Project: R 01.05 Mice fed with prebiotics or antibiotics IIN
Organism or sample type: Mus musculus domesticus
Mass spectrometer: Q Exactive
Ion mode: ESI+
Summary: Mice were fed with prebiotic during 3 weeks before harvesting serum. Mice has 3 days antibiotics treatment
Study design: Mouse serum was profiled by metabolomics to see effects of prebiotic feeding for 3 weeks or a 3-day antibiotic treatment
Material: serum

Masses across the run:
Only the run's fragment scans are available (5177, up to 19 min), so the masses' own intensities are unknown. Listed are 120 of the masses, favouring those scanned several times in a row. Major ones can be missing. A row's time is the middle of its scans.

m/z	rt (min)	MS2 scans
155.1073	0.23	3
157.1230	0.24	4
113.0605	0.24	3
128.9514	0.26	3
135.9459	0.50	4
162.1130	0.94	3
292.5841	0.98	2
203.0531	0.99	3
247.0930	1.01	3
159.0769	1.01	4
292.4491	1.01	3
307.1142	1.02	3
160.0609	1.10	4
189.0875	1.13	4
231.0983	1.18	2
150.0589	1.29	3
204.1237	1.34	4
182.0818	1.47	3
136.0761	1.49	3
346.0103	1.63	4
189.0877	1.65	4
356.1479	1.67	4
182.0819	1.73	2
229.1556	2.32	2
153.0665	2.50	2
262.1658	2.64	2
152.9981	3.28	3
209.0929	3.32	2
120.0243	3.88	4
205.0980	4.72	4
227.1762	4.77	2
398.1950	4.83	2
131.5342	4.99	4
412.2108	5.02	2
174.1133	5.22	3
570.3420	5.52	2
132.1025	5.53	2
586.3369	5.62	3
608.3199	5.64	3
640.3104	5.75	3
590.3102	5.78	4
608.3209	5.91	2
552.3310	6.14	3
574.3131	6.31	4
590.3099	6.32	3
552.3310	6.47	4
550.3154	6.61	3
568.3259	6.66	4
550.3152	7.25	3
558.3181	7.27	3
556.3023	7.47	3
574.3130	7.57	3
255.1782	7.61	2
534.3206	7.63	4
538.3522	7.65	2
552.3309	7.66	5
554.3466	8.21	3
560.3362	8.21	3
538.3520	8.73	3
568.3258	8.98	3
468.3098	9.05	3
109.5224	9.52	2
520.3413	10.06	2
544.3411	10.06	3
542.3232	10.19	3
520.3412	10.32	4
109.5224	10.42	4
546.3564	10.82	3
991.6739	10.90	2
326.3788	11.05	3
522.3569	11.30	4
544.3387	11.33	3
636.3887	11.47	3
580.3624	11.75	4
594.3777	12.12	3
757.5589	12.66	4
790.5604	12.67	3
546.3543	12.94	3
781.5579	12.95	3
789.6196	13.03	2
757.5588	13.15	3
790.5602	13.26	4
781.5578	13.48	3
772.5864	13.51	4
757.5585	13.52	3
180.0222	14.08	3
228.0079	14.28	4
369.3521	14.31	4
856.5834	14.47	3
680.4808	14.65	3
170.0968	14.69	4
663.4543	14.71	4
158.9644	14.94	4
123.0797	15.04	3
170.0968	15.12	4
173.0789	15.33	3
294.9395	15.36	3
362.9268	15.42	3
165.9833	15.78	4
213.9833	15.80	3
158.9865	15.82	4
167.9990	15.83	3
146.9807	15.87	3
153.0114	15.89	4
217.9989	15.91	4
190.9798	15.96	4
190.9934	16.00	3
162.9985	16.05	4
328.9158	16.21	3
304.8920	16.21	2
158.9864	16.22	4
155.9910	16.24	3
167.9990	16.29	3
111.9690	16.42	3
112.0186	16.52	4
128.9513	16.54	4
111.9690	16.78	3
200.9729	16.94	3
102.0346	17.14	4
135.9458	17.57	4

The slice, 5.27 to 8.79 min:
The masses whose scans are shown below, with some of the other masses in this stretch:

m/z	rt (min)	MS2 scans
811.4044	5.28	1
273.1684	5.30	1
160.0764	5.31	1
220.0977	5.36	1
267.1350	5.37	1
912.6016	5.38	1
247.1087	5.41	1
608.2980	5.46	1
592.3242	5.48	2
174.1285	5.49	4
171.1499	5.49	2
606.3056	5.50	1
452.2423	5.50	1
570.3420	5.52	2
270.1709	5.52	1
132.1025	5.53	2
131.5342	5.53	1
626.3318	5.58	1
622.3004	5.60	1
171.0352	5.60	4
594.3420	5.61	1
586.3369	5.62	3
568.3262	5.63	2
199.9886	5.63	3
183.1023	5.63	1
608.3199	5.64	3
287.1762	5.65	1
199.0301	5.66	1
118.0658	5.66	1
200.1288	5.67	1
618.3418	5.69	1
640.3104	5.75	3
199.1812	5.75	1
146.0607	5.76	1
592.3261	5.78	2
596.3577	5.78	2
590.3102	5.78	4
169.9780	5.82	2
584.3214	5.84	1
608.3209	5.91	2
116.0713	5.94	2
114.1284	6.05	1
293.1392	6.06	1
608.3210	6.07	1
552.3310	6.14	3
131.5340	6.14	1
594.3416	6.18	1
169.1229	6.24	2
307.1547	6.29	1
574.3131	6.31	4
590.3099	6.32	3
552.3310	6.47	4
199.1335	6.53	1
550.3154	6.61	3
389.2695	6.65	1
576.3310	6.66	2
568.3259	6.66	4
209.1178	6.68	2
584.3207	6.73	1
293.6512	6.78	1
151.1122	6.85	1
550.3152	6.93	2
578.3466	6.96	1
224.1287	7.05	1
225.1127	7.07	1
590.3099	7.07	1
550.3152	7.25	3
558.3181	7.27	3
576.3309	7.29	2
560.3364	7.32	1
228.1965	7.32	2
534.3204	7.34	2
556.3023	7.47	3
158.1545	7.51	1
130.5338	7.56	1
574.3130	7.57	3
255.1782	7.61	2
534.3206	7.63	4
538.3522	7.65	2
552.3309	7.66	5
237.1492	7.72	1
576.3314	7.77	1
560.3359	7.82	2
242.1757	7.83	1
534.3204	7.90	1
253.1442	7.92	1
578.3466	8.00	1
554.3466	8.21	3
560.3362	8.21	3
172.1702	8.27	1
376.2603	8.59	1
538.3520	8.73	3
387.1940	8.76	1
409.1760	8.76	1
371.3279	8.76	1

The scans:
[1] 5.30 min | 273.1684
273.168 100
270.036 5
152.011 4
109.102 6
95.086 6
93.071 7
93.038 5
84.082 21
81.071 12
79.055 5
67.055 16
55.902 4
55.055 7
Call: Small ions: 109.102 C8H13+, 95.086 C7H11+, 93.071 C7H9+, 84.082 C5H10N+, 81.071 C6H9+, 79.055 C6H7+, 67.055 C5H7+.

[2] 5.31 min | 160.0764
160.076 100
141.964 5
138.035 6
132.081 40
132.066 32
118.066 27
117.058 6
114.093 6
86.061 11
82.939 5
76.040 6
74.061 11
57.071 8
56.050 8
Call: Best ion formula, uncertain: C10H10NO+.

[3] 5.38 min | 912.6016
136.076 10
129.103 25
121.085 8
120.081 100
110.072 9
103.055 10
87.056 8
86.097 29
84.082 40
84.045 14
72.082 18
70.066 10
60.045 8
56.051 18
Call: Small ions: 120.081 C8H10N+, 110.072 C5H8N3+, 103.055 C8H7+, 87.056 C3H7N2O+, 86.097 C5H12N+, 84.082 C5H10N+, 84.045 C4H6NO+, 72.082 C4H10N+, 70.066 C4H8N+, 60.045 C2H6NO+, 56.051 C3H6N+.

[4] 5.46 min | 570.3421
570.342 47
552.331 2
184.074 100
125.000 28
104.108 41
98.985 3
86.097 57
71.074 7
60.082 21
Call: A weak lead: LPC 18:1;O3, C26H52NO10P, [M+H]+. This ion alone may not settle the call.
Annotated peaks:
570.342: precursor
184.074: C5H15NO4P+
125.000: C2H6O4P+
104.108: C5H14NO+
86.097: C5H12N+
60.082: C3H10N+

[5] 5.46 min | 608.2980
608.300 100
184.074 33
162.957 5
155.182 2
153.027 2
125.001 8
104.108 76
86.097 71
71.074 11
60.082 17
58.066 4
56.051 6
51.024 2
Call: Comes out with scan 4, and together they fit one molecule, C26H52NO10P, as [M+H]+ there and [M+K]+ here. From this scan alone: Ranked ion formulas (unconfirmed): C29H48NNaO9P+ 0.12. Small ions: 104.108 C5H14NO+, 86.097 C5H12N+, 60.082 C3H10N+, 56.051 C3H6N+.

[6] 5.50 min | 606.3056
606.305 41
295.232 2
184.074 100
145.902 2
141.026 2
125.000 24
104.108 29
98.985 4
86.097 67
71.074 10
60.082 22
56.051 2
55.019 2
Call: Best ion formula, uncertain: C28H49NO11P+.
Annotated peaks:
606.305: precursor
184.074: C5H15NO4P+
125.000: C2H6O4P+
104.108: C5H14NO+
86.097: C5H12N+
60.082: C3H10N+

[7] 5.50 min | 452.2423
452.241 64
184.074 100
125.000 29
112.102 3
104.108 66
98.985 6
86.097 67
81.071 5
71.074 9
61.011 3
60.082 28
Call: Best ion formula, uncertain: C20H39NO8P+. Class: Glycerophospholipids.
Annotated peaks:
452.241: precursor
184.074: C5H15NO4P+
125.000: C2H6O4P+
104.108: C5H14NO+
98.985: H4O4P+
86.097: C5H12N+
81.071: C6H9+
60.082: C3H10N+

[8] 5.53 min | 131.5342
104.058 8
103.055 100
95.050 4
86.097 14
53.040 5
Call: Not annotated.

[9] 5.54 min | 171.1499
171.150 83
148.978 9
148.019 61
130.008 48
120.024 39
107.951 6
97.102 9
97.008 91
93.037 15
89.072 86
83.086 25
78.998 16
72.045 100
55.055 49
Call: C9H19N2O+; most likely C9H18N2O as [M+H]+. No structure assigned.

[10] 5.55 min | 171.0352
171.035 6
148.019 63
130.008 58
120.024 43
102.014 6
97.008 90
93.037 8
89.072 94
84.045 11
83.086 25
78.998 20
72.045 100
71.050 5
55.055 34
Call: Small ions: 84.045 C4H6NO+.

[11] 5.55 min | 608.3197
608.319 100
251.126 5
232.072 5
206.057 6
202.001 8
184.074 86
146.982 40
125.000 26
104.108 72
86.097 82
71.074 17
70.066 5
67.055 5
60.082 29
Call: Small ions: 104.108 C5H14NO+, 86.097 C5H12N+, 70.066 C4H8N+, 67.055 C5H7+, 60.082 C3H10N+.

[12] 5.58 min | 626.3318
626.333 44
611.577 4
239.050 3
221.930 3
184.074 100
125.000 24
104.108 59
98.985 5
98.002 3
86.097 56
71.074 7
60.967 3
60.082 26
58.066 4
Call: Ranked ion formulas (unconfirmed): C33H49NNaO9+ 0.31. Small ions: 104.108 C5H14NO+, 86.097 C5H12N+, 60.082 C3H10N+.

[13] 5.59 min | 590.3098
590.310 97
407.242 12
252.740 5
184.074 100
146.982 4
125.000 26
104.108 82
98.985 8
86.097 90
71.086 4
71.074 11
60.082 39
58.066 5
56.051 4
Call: Best ion formula, uncertain: C28H49NO10P+.
Annotated peaks:
590.310: precursor
184.074: C5H15NO4P+
125.000: C2H6O4P+
104.108: C5H14NO+
98.985: H4O4P+
86.097: C5H12N+
71.086: C5H11+
60.082: C3H10N+
58.066: C3H8N+
56.051: C3H6N+

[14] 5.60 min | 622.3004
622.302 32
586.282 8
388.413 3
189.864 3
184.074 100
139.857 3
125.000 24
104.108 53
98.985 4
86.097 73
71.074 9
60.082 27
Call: Ranked ion formulas (unconfirmed): C33H45NNaO9+ 0.40. Small ions: 104.108 C5H14NO+, 86.097 C5H12N+, 60.082 C3H10N+.

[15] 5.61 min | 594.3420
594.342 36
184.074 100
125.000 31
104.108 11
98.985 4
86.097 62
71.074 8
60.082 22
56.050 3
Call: Ranked ion formulas (unconfirmed): C28H53NO10P+ 0.63; C33H49NNaO7+ 0.33. If right, neutral C28H52NO10P, [M+H]+. Assuming C28H53NO10P+: assigned product ions: 184.074 C5H15NO4P+, 125.000 C2H6O4P+, 104.108 C5H14NO+, 98.985 H4O4P+, 86.097 C5H12N+, 60.082 C3H10N+.

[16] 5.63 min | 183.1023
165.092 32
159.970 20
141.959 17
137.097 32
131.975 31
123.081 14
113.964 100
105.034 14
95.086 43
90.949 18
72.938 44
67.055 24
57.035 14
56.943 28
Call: Best ion formula, uncertain: C10H15O3+. Much of the strong signal is not assigned to this ion.

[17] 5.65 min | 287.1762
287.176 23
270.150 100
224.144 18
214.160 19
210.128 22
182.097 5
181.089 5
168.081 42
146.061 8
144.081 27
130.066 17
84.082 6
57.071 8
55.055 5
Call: Likely CCCCCC1NC(C(=O)O)Cc2c1[nH]c1ccccc21 (C17H22N2O2, [M+H]+). Class: Harmala alkaloids.
Structure candidates for C17H22N2O2 [M+H]+, most likely first:
CCCCCC1NC(C(=O)O)Cc2c1[nH]c1ccccc21: 0.70
something else: 0.30
Annotated peaks:
287.176: precursor
270.150: C17H20NO2+ (loss of NH3)
214.160: C15H20N+ (loss of C2H3NO2)
182.097: C13H12N+
168.081: C12H10N+
146.061: C9H8NO+
144.081: C10H10N+
130.066: C9H8N+ indolylmethyl (quinolinium)
84.082: C5H10N+
57.071: C4H9+ (*CCCC)
55.055: C4H7+

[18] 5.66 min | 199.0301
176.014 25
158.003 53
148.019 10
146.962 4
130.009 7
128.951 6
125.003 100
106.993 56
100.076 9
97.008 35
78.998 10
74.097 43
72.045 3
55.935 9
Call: No confident match or formula.

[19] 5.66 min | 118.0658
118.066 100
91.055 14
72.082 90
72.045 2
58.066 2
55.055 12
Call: Composition C8H8N+; not identified further. May be an in-source fragment.

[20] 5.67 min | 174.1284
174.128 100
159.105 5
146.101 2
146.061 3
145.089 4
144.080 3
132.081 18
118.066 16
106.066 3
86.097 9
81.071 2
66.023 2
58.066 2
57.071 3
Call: Likely 2,2,4-Trimethyl-1,2-dihydroquinoline, CC1=CC(C)(C)Nc2ccccc21 (C12H15N, [M+H]+).
Structure candidates for C12H15N [M+H]+, most likely first:
2,2,4-Trimethyl-1,2-dihydroquinoline, CC1=CC(C)(C)Nc2ccccc21: 0.80
something else: 0.20
Annotated peaks:
174.128: precursor
159.105: C11H13N+•
132.081: C9H10N+ (loss of C3H6)
118.066: C8H8N+ (loss of C4H8)
106.066: C7H8N+ (loss of C5H8)
86.097: C5H12N+ (loss of C7H4)
81.071: C6H9+ (loss of C6H7N)
58.066: C3H8N+
57.071: C4H9+

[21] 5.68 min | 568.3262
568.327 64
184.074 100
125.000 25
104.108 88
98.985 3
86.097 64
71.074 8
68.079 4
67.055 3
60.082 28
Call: A weak lead: PC 18:1;O2, C26H50NO10P, [M+H]+.
Annotated peaks:
568.327: precursor
184.074: C5H15NO4P+
125.000: C2H6O4P+
104.108: C5H14NO+
86.097: C5H12N+
60.082: C3H10N+

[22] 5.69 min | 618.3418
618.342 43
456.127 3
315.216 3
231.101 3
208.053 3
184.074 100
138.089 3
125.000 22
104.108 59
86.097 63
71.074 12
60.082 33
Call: Best ion formula, uncertain: C28H54NNaO10P+. This ion alone may not settle the call.
Annotated peaks:
618.342: precursor
104.108: C5H14NO+
86.097: C5H12N+
60.082: C3H10N+

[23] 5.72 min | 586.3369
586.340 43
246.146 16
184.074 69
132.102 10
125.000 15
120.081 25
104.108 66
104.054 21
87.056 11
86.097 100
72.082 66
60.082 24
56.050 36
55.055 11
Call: Best ion formula, uncertain: C26H53NO11P+. This ion alone may not settle the call.
Annotated peaks:
586.340: precursor
184.074: C5H15NO4P+
125.000: C2H6O4P+
120.081: C8H10N+
104.108: C5H14NO+
86.097: C5H12N+
72.082: C4H10N+
60.082: C3H10N+
56.050: C3H6N+
55.055: C4H7+

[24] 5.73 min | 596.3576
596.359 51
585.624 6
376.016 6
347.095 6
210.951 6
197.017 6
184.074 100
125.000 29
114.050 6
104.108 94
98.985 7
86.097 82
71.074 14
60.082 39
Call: Likely the lipid PC 20:1;O2 (C28H54NO10P, [M+H]+).
Annotated peaks:
596.359: precursor
184.074: C5H15NO4P+
125.000: C2H6O4P+
104.108: C5H14NO+
98.985: H4O4P+
86.097: C5H12N+
60.082: C3H10N+

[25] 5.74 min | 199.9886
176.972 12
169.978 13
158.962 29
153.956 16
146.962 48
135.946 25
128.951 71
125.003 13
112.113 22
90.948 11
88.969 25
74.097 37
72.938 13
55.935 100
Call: Likely inorganic or metal-containing ion.

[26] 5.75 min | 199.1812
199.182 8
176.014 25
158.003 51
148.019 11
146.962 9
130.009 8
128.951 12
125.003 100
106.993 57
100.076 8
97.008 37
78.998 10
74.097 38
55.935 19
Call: Best ion formula, uncertain: C11H23N2O+. This scan alone may not settle the call. Much of the strong signal is not assigned to this ion.

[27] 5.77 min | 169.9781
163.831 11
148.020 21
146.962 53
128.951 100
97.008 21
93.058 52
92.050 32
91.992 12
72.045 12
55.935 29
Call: Likely inorganic or metal-containing ion.

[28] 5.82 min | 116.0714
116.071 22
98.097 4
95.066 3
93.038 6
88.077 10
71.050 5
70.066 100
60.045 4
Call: Likely Proline, O=C(O)C1CCCN1 (C5H9NO2, [M+H]+).
Structure candidates for C5H9NO2 [M+H]+, most likely first:
Proline, O=C(O)C1CCCN1: 0.72
something else: 0.28
Annotated peaks:
116.071: precursor
88.077: C4H10NO+ (loss of CO)
71.050: C4H7O+ (loss of CH3NO)
70.066: C4H8N+ pyrrolinium (proline/pyrrolidine immonium)

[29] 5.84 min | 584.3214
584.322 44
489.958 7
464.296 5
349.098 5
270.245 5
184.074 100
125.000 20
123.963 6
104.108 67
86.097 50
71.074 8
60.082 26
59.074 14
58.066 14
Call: Ranked ion formulas (unconfirmed): C31H47NNaO8+ 0.41. Small ions: 104.108 C5H14NO+, 86.097 C5H12N+, 60.082 C3H10N+, 58.066 C3H8N+.

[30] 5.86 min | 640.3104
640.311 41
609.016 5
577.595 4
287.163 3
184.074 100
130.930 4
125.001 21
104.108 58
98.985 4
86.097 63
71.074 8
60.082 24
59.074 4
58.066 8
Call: Ranked ion formulas (unconfirmed): C33H47NNaO10+ 0.37. Small ions: 104.108 C5H14NO+, 86.097 C5H12N+, 60.082 C3H10N+, 58.066 C3H8N+.

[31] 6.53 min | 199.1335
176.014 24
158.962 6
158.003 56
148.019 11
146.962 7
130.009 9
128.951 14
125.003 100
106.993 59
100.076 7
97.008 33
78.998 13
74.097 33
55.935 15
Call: Best ion formula, uncertain: C11H19O3+. This spectrum alone may not be enough to confirm it. Much of the strong signal is not assigned to this ion.

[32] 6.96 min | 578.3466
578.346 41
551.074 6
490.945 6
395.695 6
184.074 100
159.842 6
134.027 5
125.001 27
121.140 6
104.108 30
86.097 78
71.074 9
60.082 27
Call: Likely the lipid PC 20:2;O (C28H52NO9P, [M+H]+).
Annotated peaks:
578.346: precursor
184.074: C5H15NO4P+
125.001: C2H6O4P+
104.108: C5H14NO+
86.097: C5H12N+
60.082: C3H10N+

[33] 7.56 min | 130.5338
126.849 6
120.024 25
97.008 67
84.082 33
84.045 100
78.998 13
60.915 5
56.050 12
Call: No confident match or formula.

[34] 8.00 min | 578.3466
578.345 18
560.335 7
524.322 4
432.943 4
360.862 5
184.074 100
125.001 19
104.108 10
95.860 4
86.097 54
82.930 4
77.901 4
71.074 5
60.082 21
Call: Likely the lipid PC 20:2;O (C28H52NO9P, [M+H]+).
Annotated peaks:
578.345: precursor
184.074: C5H15NO4P+
125.001: C2H6O4P+
104.108: C5H14NO+
86.097: C5H12N+
60.082: C3H10N+

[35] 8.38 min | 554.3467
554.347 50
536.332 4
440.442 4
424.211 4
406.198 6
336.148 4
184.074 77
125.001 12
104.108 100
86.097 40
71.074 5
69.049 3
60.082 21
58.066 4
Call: A weak lead: PC 18:0;O, C26H52NO9P, [M+H]+.
Annotated peaks:
554.347: precursor
424.211: C18H35NO8P+
184.074: C5H15NO4P+
125.001: C2H6O4P+
104.108: C5H14NO+
86.097: C5H12N+
60.082: C3H10N+

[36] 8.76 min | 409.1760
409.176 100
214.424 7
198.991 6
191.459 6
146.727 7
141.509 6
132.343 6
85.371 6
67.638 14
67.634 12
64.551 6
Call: Best ion formula, uncertain: C21H26N2NaO5+. This ion alone may not settle the call.

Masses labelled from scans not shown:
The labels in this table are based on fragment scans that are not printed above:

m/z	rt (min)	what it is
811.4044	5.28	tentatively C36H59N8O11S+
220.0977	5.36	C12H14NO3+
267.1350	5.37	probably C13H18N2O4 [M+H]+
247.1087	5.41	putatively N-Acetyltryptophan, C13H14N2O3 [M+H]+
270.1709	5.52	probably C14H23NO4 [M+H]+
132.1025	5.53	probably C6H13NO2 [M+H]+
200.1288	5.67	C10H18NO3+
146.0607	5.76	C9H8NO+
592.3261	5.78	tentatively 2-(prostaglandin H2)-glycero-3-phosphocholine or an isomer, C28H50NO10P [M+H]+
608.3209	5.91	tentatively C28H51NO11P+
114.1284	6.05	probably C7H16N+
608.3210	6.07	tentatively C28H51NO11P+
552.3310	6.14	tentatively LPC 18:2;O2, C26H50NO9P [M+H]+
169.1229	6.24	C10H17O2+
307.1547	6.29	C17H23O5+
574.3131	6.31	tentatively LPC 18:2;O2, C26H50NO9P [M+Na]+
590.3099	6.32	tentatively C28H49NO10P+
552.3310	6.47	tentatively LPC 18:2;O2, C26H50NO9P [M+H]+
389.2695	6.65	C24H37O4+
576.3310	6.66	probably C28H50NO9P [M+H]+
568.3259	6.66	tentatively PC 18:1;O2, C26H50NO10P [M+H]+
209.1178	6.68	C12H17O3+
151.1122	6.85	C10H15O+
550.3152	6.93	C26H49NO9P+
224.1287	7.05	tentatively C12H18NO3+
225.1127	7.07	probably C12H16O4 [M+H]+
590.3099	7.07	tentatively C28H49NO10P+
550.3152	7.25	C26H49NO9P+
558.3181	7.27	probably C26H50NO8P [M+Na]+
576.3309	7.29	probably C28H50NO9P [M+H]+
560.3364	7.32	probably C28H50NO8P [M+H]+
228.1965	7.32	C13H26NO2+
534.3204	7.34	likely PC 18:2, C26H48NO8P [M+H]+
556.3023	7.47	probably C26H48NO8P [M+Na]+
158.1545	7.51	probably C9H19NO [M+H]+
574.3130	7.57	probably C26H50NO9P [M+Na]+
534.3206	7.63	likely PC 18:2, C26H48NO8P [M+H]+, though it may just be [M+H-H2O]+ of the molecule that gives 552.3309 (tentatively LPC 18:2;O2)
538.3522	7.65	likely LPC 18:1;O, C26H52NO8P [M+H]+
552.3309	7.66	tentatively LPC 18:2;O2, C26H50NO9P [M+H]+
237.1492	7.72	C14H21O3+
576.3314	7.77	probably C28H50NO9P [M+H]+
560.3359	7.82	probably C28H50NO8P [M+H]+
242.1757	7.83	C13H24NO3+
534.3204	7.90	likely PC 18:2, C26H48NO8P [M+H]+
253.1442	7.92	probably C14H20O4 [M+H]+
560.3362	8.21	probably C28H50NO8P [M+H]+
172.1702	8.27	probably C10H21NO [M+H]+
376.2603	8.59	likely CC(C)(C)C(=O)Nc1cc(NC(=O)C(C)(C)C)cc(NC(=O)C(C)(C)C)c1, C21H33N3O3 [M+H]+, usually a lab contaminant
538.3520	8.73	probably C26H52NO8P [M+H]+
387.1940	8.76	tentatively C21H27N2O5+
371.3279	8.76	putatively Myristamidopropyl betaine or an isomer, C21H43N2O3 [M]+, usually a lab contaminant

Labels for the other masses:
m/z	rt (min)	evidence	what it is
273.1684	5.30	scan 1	unknown
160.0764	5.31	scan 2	tentatively C10H10NO+
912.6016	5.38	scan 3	unknown
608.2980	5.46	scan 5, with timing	probably [M+K]+ of the molecule that gives 570.3420 (tentatively LPC 18:1;O3)
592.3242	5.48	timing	probably [M+Na]+ of the molecule that gives 570.3420 (tentatively LPC 18:1;O3)
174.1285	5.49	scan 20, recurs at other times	likely 2,2,4-Trimethyl-1,2-dihydroquinoline, C12H15N [M+H]+, usually a lab contaminant (perhaps background, or a peak's tail)
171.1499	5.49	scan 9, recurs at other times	probably C9H18N2O [M+H]+ (perhaps background, or a peak's tail)
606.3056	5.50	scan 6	tentatively C28H49NO11P+
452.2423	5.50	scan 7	tentatively C20H39NO8P+
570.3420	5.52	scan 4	tentatively LPC 18:1;O3, C26H52NO10P [M+H]+
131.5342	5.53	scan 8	unknown
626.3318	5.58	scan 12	unknown
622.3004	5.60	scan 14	unknown
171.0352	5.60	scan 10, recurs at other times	unknown (perhaps background, or a peak's tail)
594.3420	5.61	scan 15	unknown
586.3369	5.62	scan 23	tentatively C26H53NO11P+
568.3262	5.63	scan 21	tentatively PC 18:1;O2, C26H50NO10P [M+H]+
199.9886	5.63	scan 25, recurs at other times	probably an inorganic or metal-containing ion (perhaps background, or a peak's tail)
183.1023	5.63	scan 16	tentatively C10H15O3+ (the spectrum may be mixed)
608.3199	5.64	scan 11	unknown
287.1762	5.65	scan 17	likely CCCCCC1NC(C(=O)O)Cc2c1[nH]c1ccccc21, C17H22N2O2 [M+H]+
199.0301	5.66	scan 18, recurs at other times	unknown (perhaps background, or a peak's tail)
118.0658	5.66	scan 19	probably C8H8N+
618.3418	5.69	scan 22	tentatively C28H54NNaO10P+
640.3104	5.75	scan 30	unknown
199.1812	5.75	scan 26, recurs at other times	tentatively C11H23N2O+ (the spectrum may be mixed) (perhaps background, or a peak's tail)
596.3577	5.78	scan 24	likely PC 20:1;O2, C28H54NO10P [M+H]+
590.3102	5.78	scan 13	tentatively C28H49NO10P+
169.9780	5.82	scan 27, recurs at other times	probably an inorganic or metal-containing ion (perhaps background, or a peak's tail)
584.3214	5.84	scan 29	unknown
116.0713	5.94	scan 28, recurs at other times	likely Proline, C5H9NO2 [M+H]+ (perhaps background, or a peak's tail)
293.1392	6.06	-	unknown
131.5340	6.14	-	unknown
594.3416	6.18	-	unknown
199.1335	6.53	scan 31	tentatively C11H19O3+ (the spectrum may be mixed)
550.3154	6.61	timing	probably [M+H-H2O]+ of the molecule that gives 568.3259 (tentatively PC 18:1;O2)
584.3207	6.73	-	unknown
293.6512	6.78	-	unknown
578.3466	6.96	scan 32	likely PC 20:2;O, C28H52NO9P [M+H]+
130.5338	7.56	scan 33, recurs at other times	unknown (perhaps background, or a peak's tail)
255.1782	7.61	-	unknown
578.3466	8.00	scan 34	likely PC 20:2;O, C28H52NO9P [M+H]+
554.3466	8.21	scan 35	tentatively PC 18:0;O, C26H52NO9P [M+H]+
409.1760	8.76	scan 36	tentatively C21H26N2NaO5+

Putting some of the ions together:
- At 5.52 min, 3 masses probably come from one molecule, tentatively LPC 18:1;O3 (C26H52NO10P): 570.3420 [M+H]+, 592.3242 [M+Na]+ and 608.2980 [M+K]+.
- At 6.66 min, 2 masses probably come from one molecule, tentatively PC 18:1;O2 (C26H50NO10P): 568.3259 [M+H]+ and 550.3154 [M+H-H2O]+.